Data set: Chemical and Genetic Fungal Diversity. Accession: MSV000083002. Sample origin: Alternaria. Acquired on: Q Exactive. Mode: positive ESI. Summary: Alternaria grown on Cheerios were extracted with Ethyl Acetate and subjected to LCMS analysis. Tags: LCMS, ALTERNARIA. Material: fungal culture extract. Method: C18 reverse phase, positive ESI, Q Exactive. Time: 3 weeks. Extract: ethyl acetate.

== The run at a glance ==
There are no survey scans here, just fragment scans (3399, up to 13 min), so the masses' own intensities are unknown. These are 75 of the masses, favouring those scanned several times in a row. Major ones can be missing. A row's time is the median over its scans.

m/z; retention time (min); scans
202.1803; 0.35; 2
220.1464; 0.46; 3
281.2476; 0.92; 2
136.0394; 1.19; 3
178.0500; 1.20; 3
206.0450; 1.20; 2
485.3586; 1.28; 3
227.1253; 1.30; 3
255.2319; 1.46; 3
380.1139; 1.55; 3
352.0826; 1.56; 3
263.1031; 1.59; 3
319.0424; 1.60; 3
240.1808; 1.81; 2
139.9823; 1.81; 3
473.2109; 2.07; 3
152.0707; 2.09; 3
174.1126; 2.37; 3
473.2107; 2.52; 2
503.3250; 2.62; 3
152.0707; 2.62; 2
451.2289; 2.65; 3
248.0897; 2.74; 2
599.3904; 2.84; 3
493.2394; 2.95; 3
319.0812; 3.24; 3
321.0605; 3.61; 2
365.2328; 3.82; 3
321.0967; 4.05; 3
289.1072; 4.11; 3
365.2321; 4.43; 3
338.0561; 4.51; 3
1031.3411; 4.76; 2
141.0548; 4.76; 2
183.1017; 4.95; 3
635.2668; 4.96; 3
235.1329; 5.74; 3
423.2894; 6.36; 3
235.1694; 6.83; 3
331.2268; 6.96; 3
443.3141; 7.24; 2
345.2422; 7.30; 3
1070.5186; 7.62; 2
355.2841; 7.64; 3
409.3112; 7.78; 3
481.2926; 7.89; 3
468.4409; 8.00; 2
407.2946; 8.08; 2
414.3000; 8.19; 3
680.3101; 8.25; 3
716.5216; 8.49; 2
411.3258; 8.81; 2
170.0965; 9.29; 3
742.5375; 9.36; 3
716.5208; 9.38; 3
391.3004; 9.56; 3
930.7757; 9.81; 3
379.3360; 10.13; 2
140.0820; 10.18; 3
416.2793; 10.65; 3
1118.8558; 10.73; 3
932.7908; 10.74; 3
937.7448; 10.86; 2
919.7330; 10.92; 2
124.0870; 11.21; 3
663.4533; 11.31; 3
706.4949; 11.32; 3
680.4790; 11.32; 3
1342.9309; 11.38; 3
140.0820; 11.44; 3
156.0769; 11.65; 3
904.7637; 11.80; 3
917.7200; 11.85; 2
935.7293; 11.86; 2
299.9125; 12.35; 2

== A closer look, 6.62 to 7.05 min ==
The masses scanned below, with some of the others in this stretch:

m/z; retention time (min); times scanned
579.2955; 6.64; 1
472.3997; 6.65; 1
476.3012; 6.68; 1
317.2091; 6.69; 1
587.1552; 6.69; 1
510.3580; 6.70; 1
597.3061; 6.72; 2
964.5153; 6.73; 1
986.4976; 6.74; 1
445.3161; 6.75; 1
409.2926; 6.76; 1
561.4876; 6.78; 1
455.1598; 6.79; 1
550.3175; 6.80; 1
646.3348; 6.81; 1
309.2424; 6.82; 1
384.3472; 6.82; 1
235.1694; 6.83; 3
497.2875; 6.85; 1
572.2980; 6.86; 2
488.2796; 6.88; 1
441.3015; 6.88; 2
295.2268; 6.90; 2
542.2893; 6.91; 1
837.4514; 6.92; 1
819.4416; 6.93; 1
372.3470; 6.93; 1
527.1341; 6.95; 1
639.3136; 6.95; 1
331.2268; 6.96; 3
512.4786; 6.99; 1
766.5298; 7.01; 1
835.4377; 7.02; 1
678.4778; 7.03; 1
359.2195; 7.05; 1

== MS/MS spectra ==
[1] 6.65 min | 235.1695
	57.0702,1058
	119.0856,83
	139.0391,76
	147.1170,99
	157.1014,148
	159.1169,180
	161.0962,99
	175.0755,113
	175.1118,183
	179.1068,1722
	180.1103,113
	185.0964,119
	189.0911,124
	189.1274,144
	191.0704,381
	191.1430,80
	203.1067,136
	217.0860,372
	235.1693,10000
C15H23O2+; most likely C15H22O2 as [M+H]+. No structure assigned. (p = 0.95).
Annotated peaks: m/z 57.0702 C4H9+ loss of C11H14O2; m/z 119.0856 C9H11+ loss of C6H12O2; m/z 147.1170 C11H15+ loss of C4H8O2; m/z 157.1014 C12H13+; m/z 159.1169 C12H15+ loss of C3H8O2; m/z 161.0962 C11H13O+ loss of C4H10O; m/z 175.1118 C12H15O+ loss of C3H8O; m/z 179.1068 C11H15O2+ loss of C4H8; m/z 189.1274 C13H17O+ loss of C2H6O; m/z 191.1430 C13H19O+ loss of C2H4O; m/z 235.1693 C15H23O2+ (precursor)
Candidates for C15H22O2 [M+H]+, with the chance of each: 3,5-Ditert-butyl-4-hydroxybenzaldehyde, CC(C)(C)c1cc(C=O)cc(C(C)(C)C)c1O: 0.38; 3,5-Di-tert-butylsalicylaldehyde, CC(C)(C)c1cc(C=O)c(O)c(C(C)(C)C)c1: 0.19; 3,5-Di-tert-butylbenzoic acid, CC(C)(C)c1cc(C(=O)O)cc(C(C)(C)C)c1: 0.04; other: 0.39

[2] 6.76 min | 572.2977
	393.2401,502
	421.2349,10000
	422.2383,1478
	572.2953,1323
Ranked ion formulas (unconfirmed): C28H47NO9P+ 0.76. Top candidate: [M+H]+ of C28H46NO9P. Under C28H47NO9P+: assigned ions: 421.2349 C20H38O7P+, 393.2401 C19H38O6P+.

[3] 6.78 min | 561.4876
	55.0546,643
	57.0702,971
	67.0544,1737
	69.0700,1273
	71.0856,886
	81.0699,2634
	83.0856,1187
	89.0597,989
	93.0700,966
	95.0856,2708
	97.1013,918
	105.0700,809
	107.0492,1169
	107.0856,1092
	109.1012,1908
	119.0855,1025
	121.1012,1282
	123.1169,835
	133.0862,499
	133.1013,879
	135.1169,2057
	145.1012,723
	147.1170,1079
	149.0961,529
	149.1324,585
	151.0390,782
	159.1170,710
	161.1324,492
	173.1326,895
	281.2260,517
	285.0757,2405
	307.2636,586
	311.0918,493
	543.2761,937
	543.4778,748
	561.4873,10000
Composition C36H65O4+; not identified further. (p = 0.99).
Annotated peaks: m/z 55.0546 C4H7+; m/z 57.0702 C4H9+; m/z 67.0544 C5H7+; m/z 69.0700 C5H9+; m/z 71.0856 C5H11+; m/z 81.0699 C6H9+; m/z 83.0856 C6H11+; m/z 93.0700 C7H9+; m/z 95.0856 C7H11+; m/z 97.1013 C7H13+; m/z 105.0700 C8H9+; m/z 107.0492 C7H7O+; m/z 107.0856 C8H11+; m/z 109.1012 C8H13+; m/z 119.0855 C9H11+; m/z 121.1012 C9H13+; m/z 123.1169 C9H15+; m/z 133.1013 C10H13+; m/z 135.1169 C10H15+; m/z 145.1012 C11H13+; m/z 147.1170 C11H15+; m/z 149.0961 C10H13O+; m/z 149.1324 C11H17+; m/z 151.0390 C8H7O3+; m/z 159.1170 C12H15+; m/z 161.1324 C12H17+; m/z 173.1326 C13H17+; m/z 281.2260 C21H29+; m/z 307.2636 C20H35O2+; m/z 543.4778 C36H63O3+ loss of H2O; m/z 561.4873 C36H65O4+ (precursor)

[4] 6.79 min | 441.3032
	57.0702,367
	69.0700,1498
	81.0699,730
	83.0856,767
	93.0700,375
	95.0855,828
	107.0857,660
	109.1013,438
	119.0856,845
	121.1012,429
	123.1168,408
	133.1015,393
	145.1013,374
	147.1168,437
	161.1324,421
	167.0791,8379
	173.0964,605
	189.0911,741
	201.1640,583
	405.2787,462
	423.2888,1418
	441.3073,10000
Fragments with one fitting formula: 161.1324 C12H17+, 147.1168 C11H15+, 121.1012 C9H13+, 119.0856 C9H11+, 109.1013 C8H13+, 107.0857 C8H11+, 95.0855 C7H11+, 83.0856 C6H11+, 81.0699 C6H9+, 69.0700 C5H9+.

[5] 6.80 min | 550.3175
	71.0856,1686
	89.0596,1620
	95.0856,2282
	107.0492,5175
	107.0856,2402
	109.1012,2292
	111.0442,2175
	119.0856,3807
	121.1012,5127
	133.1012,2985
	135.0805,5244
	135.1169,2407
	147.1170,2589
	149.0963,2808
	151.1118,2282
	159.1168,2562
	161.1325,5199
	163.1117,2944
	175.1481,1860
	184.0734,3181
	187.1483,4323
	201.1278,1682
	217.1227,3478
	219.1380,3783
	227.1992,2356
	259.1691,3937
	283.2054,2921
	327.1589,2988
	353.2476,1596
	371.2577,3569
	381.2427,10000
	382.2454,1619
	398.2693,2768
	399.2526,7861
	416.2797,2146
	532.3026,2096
Fragments with one fitting formula: 163.1117 C11H15O+, 161.1325 C12H17+, 159.1168 C12H15+, 151.1118 C10H15O+, 149.0963 C10H13O+, 147.1170 C11H15+, 135.1169 C10H15+, 135.0805 C9H11O+, 133.1012 C10H13+, 121.1012 C9H13+, 119.0856 C9H11+, 111.0442 C6H7O2+, 109.1012 C8H13+, 107.0856 C8H11+, 107.0492 C7H7O+, 95.0856 C7H11+, 89.0596 C4H9O2+, 71.0856 C5H11+. Ranked ion formulas (unconfirmed): C33H44NO6+ 0.22.

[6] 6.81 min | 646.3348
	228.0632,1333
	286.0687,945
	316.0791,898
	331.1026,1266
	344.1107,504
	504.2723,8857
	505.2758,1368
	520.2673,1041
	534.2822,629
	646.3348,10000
No confident match or formula.

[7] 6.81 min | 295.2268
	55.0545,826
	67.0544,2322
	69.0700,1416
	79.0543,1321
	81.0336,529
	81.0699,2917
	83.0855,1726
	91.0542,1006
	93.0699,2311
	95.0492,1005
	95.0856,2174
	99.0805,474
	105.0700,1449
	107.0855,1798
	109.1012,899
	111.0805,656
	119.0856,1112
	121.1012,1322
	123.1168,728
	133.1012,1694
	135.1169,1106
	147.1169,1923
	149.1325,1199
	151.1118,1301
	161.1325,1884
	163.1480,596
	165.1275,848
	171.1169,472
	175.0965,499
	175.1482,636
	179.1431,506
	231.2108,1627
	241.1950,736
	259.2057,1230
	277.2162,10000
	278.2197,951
A weak lead: FA 18:3;O, C18H30O3, [M+H]+. (p = 0.56).
Annotated peaks: m/z 55.0545 C4H7+; m/z 67.0544 C5H7+; m/z 69.0700 C5H9+; m/z 79.0543 C6H7+; m/z 81.0336 C5H5O+; m/z 81.0699 C6H9+; m/z 83.0855 C6H11+; m/z 91.0542 C7H7+; m/z 93.0699 C7H9+; m/z 95.0492 C6H7O+; m/z 95.0856 C7H11+; m/z 99.0805 C6H11O+ loss of C12H20O2; m/z 105.0700 C8H9+ loss of C10H22O3; m/z 107.0855 C8H11+ loss of C10H20O3; m/z 109.1012 C8H13+ loss of C10H18O3; m/z 111.0805 C7H11O+ loss of C11H20O2; m/z 119.0856 C9H11+ loss of C9H20O3; m/z 121.1012 C9H13+ loss of C9H18O3; m/z 123.1168 C9H15+ loss of C9H16O3; m/z 133.1012 C10H13+ loss of C8H18O3; m/z 135.1169 C10H15+ loss of C8H16O3; m/z 147.1169 C11H15+ loss of C7H16O3; m/z 149.1325 C11H17+ loss of C7H14O3; m/z 151.1118 C10H15O+ loss of C8H16O2; m/z 161.1325 C12H17+ loss of C6H14O3; m/z 163.1480 C12H19+ loss of C6H12O3; m/z 165.1275 C11H17O+ loss of C7H14O2; m/z 175.1482 C13H19+ loss of C5H12O3; m/z 179.1431 C12H19O+ loss of C6H12O2; m/z 231.2108 C17H27+ loss of CH2O2 + H2O; m/z 241.1950 C18H25+ loss of 3 H2O; m/z 259.2057 C18H27O+ loss of 2 H2O; m/z 277.2162 C18H29O2+ loss of H2O

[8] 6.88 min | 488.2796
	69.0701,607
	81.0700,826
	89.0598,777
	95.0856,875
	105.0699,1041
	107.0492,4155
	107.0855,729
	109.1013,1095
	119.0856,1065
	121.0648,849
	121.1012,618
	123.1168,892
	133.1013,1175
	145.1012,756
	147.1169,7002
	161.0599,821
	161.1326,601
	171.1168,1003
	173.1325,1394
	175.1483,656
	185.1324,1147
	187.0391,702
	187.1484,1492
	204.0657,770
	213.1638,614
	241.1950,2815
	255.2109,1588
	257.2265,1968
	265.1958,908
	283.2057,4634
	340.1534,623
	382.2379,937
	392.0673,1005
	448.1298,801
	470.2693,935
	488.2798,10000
Composition C31H38NO4+; not identified further. (p = 0.96).
Annotated peaks: m/z 69.0701 C5H9+; m/z 81.0700 C6H9+; m/z 95.0856 C7H11+; m/z 105.0699 C8H9+; m/z 107.0492 C7H7O+; m/z 107.0855 C8H11+; m/z 109.1013 C8H13+; m/z 119.0856 C9H11+; m/z 121.0648 C8H9O+; m/z 121.1012 C9H13+; m/z 123.1168 C9H15+; m/z 133.1013 C10H13+; m/z 145.1012 C11H13+; m/z 147.1169 C11H15+; m/z 161.0599 C10H9O2+; m/z 161.1326 C12H17+; m/z 171.1168 C13H15+; m/z 173.1325 C13H17+; m/z 175.1483 C13H19+; m/z 185.1324 C14H17+; m/z 187.0391 C11H7O3+; m/z 187.1484 C14H19+; m/z 204.0657 C11H10NO3+; m/z 213.1638 C16H21+; m/z 241.1950 C18H25+; m/z 255.2109 C19H27+; m/z 257.2265 C19H29+; m/z 265.1958 C20H25+; m/z 283.2057 C20H27O+; m/z 340.1534 C20H22NO4+ loss of C11H16; m/z 382.2379 C24H32NO3+ loss of C7H6O; m/z 470.2693 C31H36NO3+ loss of H2O; m/z 488.2798 C31H38NO4+ (precursor)

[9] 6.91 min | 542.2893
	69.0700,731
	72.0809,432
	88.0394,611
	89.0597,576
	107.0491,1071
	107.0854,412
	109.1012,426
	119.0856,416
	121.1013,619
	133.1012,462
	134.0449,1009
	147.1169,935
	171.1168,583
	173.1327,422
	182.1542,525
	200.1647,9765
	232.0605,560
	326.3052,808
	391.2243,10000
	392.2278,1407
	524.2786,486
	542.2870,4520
Fragments with one fitting formula: 171.1168 C13H15+, 147.1169 C11H15+, 121.1013 C9H13+, 107.0491 C7H7O+, 89.0597 C4H9O2+, 88.0394 C3H6NO2+, 69.0700 C5H9+. Ranked ion formulas (unconfirmed): C27H45NO8P+ 0.24.

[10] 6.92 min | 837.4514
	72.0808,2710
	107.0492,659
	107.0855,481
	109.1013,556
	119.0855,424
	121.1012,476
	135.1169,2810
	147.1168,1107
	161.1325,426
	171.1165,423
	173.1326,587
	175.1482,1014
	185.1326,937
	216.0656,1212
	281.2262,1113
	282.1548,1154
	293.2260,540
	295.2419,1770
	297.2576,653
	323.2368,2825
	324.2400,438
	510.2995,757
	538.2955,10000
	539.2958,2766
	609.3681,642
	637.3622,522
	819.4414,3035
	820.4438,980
Mass differences fit H2O to 819.4414. Fragments with one fitting formula: 173.1326 C13H17+, 147.1168 C11H15+, 135.1169 C10H15+, 109.1013 C8H13+, 107.0492 C7H7O+, 72.0808 C4H10N+.

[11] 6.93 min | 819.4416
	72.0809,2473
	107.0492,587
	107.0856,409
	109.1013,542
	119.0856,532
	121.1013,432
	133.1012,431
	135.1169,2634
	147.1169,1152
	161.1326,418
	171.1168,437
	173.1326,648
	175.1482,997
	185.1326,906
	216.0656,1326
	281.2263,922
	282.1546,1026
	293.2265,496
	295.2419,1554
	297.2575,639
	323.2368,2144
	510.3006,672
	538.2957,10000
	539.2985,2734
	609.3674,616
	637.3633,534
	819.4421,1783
Fragments with one fitting formula: 173.1326 C13H17+, 147.1169 C11H15+, 135.1169 C10H15+, 119.0856 C9H11+, 109.1013 C8H13+, 107.0492 C7H7O+, 72.0809 C4H10N+.

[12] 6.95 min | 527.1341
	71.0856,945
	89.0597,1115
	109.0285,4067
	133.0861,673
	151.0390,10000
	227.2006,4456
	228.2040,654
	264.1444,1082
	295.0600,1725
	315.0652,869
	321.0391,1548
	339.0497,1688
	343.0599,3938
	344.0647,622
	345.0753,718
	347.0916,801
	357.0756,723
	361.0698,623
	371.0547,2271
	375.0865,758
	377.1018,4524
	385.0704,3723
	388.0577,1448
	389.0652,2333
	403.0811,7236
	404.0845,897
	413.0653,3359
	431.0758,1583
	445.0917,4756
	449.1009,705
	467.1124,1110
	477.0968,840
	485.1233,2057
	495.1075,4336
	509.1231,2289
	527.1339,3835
C30H23O9+; most likely C30H22O9 as [M+H]+. No structure assigned. (p = 0.95).
Annotated peaks: m/z 89.0597 C4H9O2+; m/z 109.0285 C6H5O2+; m/z 151.0390 C8H7O3+; m/z 295.0600 C17H11O5+; m/z 315.0652 C20H11O4+; m/z 339.0497 C18H11O7+ loss of C12H12O2; m/z 343.0599 C21H11O5+ loss of C9H12O4; m/z 345.0753 C21H13O5+ loss of C9H10O4; m/z 347.0916 C21H15O5+ loss of C9H8O4; m/z 357.0756 C22H13O5+ loss of C8H10O4; m/z 361.0698 C21H13O6+ loss of C9H10O3; m/z 375.0865 C22H15O6+ loss of C8H8O3; m/z 377.1018 C22H17O6+ loss of C8H6O3; m/z 385.0704 C23H13O6+ loss of C7H10O3; m/z 388.0577 C22H12O7+•; m/z 389.0652 C22H13O7+ loss of C8H10O2; m/z 403.0811 C23H15O7+ loss of C7H8O2; m/z 413.0653 C24H13O7+ loss of C6H10O2; m/z 431.0758 C24H15O8+ loss of C6H8O; m/z 445.0917 C25H17O8+ loss of C5H6O; m/z 449.1009 C28H17O6+ loss of C2H6O3; m/z 467.1124 C28H19O7+ loss of C2H4O2; m/z 477.0968 C29H17O7+; m/z 485.1233 C28H21O8+ loss of C2H2O; m/z 495.1075 C29H19O8+ loss of CH4O; m/z 509.1231 C30H21O8+ loss of H2O; m/z 527.1339 C30H23O9+ (precursor)

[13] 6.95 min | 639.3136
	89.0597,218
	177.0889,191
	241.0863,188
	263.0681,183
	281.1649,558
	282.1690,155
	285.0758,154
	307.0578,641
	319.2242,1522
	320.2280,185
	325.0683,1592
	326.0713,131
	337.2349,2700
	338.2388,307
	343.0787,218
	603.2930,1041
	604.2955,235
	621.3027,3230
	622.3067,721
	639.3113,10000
C34H48NaO10+; most likely C34H48O10 as [M+Na]+. No structure assigned. (p = 0.97). Likely class: Benzene and substituted derivatives.
Annotated peaks: m/z 177.0889 C9H14NaO2+; m/z 241.0863 C15H13O3+; m/z 263.0681 C15H12NaO3+; m/z 285.0758 C16H13O5+; m/z 307.0578 C16H12NaO5+; m/z 319.2242 C18H32NaO3+; m/z 325.0683 C16H14NaO6+; m/z 337.2349 C18H34NaO4+; m/z 343.0787 C16H16NaO7+; m/z 621.3027 C34H46NaO9+ loss of H2O; m/z 639.3113 C34H48NaO10+ (precursor)
Candidates for C34H48O10 [M+Na]+, with the chance of each: CCCCCC(O)C(O)CC=CCCCCCCCC(=O)OCc1cc(OC)cc(O)c1Oc1cc(C)cc(O)c1C(=O)O (in silico): 0.09; CCCCCC=CCC(O)C(O)CCCCCCCC(=O)OCc1cc(OC)cc(O)c1Oc1cc(C)cc(O)c1C(=O)O (in silico): 0.03; other: 0.88

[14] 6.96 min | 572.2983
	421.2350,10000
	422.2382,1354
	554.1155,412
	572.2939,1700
Ion formula probably C33H43NNaO6+. Another ion of the same compound would help confirm this. (p = 0.75).
Annotated peaks: m/z 421.2350 C25H34NaO4+ loss of C8H9NO2; m/z 572.2939 C33H43NNaO6+ (precursor)

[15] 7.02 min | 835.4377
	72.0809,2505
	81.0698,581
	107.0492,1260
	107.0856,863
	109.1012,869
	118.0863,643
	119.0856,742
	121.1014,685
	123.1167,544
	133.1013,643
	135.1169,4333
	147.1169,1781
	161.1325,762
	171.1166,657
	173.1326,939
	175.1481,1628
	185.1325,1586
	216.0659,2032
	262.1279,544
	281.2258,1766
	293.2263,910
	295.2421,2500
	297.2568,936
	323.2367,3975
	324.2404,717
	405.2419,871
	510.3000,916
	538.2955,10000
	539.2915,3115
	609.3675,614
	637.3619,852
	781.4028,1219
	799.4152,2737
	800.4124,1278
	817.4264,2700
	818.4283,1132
Mass differences fit H2O to 817.4264, 2 H2O to 799.4152. Fragments with one fitting formula: 173.1326 C13H17+, 171.1166 C13H15+, 161.1325 C12H17+, 147.1169 C11H15+, 135.1169 C10H15+, 133.1013 C10H13+, 123.1167 C9H15+, 121.1014 C9H13+, 119.0856 C9H11+, 118.0863 C5H12NO2+, 109.1012 C8H13+, 107.0856 C8H11+, 107.0492 C7H7O+, 81.0698 C6H9+, 72.0809 C4H10N+.

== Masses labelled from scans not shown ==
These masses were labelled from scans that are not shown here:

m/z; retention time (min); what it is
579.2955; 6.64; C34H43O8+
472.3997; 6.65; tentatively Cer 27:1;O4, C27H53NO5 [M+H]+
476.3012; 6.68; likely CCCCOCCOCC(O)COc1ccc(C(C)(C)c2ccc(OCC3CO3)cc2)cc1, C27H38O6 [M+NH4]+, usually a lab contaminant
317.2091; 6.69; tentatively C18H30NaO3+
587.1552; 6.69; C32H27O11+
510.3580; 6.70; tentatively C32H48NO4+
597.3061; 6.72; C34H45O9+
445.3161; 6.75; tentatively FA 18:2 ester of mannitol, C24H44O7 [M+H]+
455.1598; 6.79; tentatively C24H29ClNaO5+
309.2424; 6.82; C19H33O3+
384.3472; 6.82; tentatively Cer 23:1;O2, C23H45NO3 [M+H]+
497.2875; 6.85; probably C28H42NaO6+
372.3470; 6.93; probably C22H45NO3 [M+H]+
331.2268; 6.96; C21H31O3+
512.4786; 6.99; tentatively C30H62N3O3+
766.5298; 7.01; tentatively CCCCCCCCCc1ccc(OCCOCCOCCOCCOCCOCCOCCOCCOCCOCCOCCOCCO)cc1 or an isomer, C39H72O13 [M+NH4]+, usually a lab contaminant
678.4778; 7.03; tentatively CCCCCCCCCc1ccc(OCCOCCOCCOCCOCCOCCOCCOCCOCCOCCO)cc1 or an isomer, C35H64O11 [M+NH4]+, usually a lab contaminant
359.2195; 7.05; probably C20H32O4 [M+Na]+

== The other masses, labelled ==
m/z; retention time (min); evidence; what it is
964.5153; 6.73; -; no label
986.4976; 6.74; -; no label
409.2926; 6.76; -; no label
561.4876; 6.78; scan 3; C36H65O4+
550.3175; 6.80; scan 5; no label
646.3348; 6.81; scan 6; no label
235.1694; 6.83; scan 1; probably C15H22O2 [M+H]+
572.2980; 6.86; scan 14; tentatively C33H43NNaO6+
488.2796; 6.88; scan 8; C31H38NO4+
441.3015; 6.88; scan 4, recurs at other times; no label (perhaps background, or a peak's tail)
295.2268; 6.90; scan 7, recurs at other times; tentatively FA 18:3;O, C18H30O3 [M+H]+ (perhaps background, or a peak's tail)
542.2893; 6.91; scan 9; no label
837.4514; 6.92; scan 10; no label
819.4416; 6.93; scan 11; no label
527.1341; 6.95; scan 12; probably C30H22O9 [M+H]+
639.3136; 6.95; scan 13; probably C34H48O10 [M+Na]+
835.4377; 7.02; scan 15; no label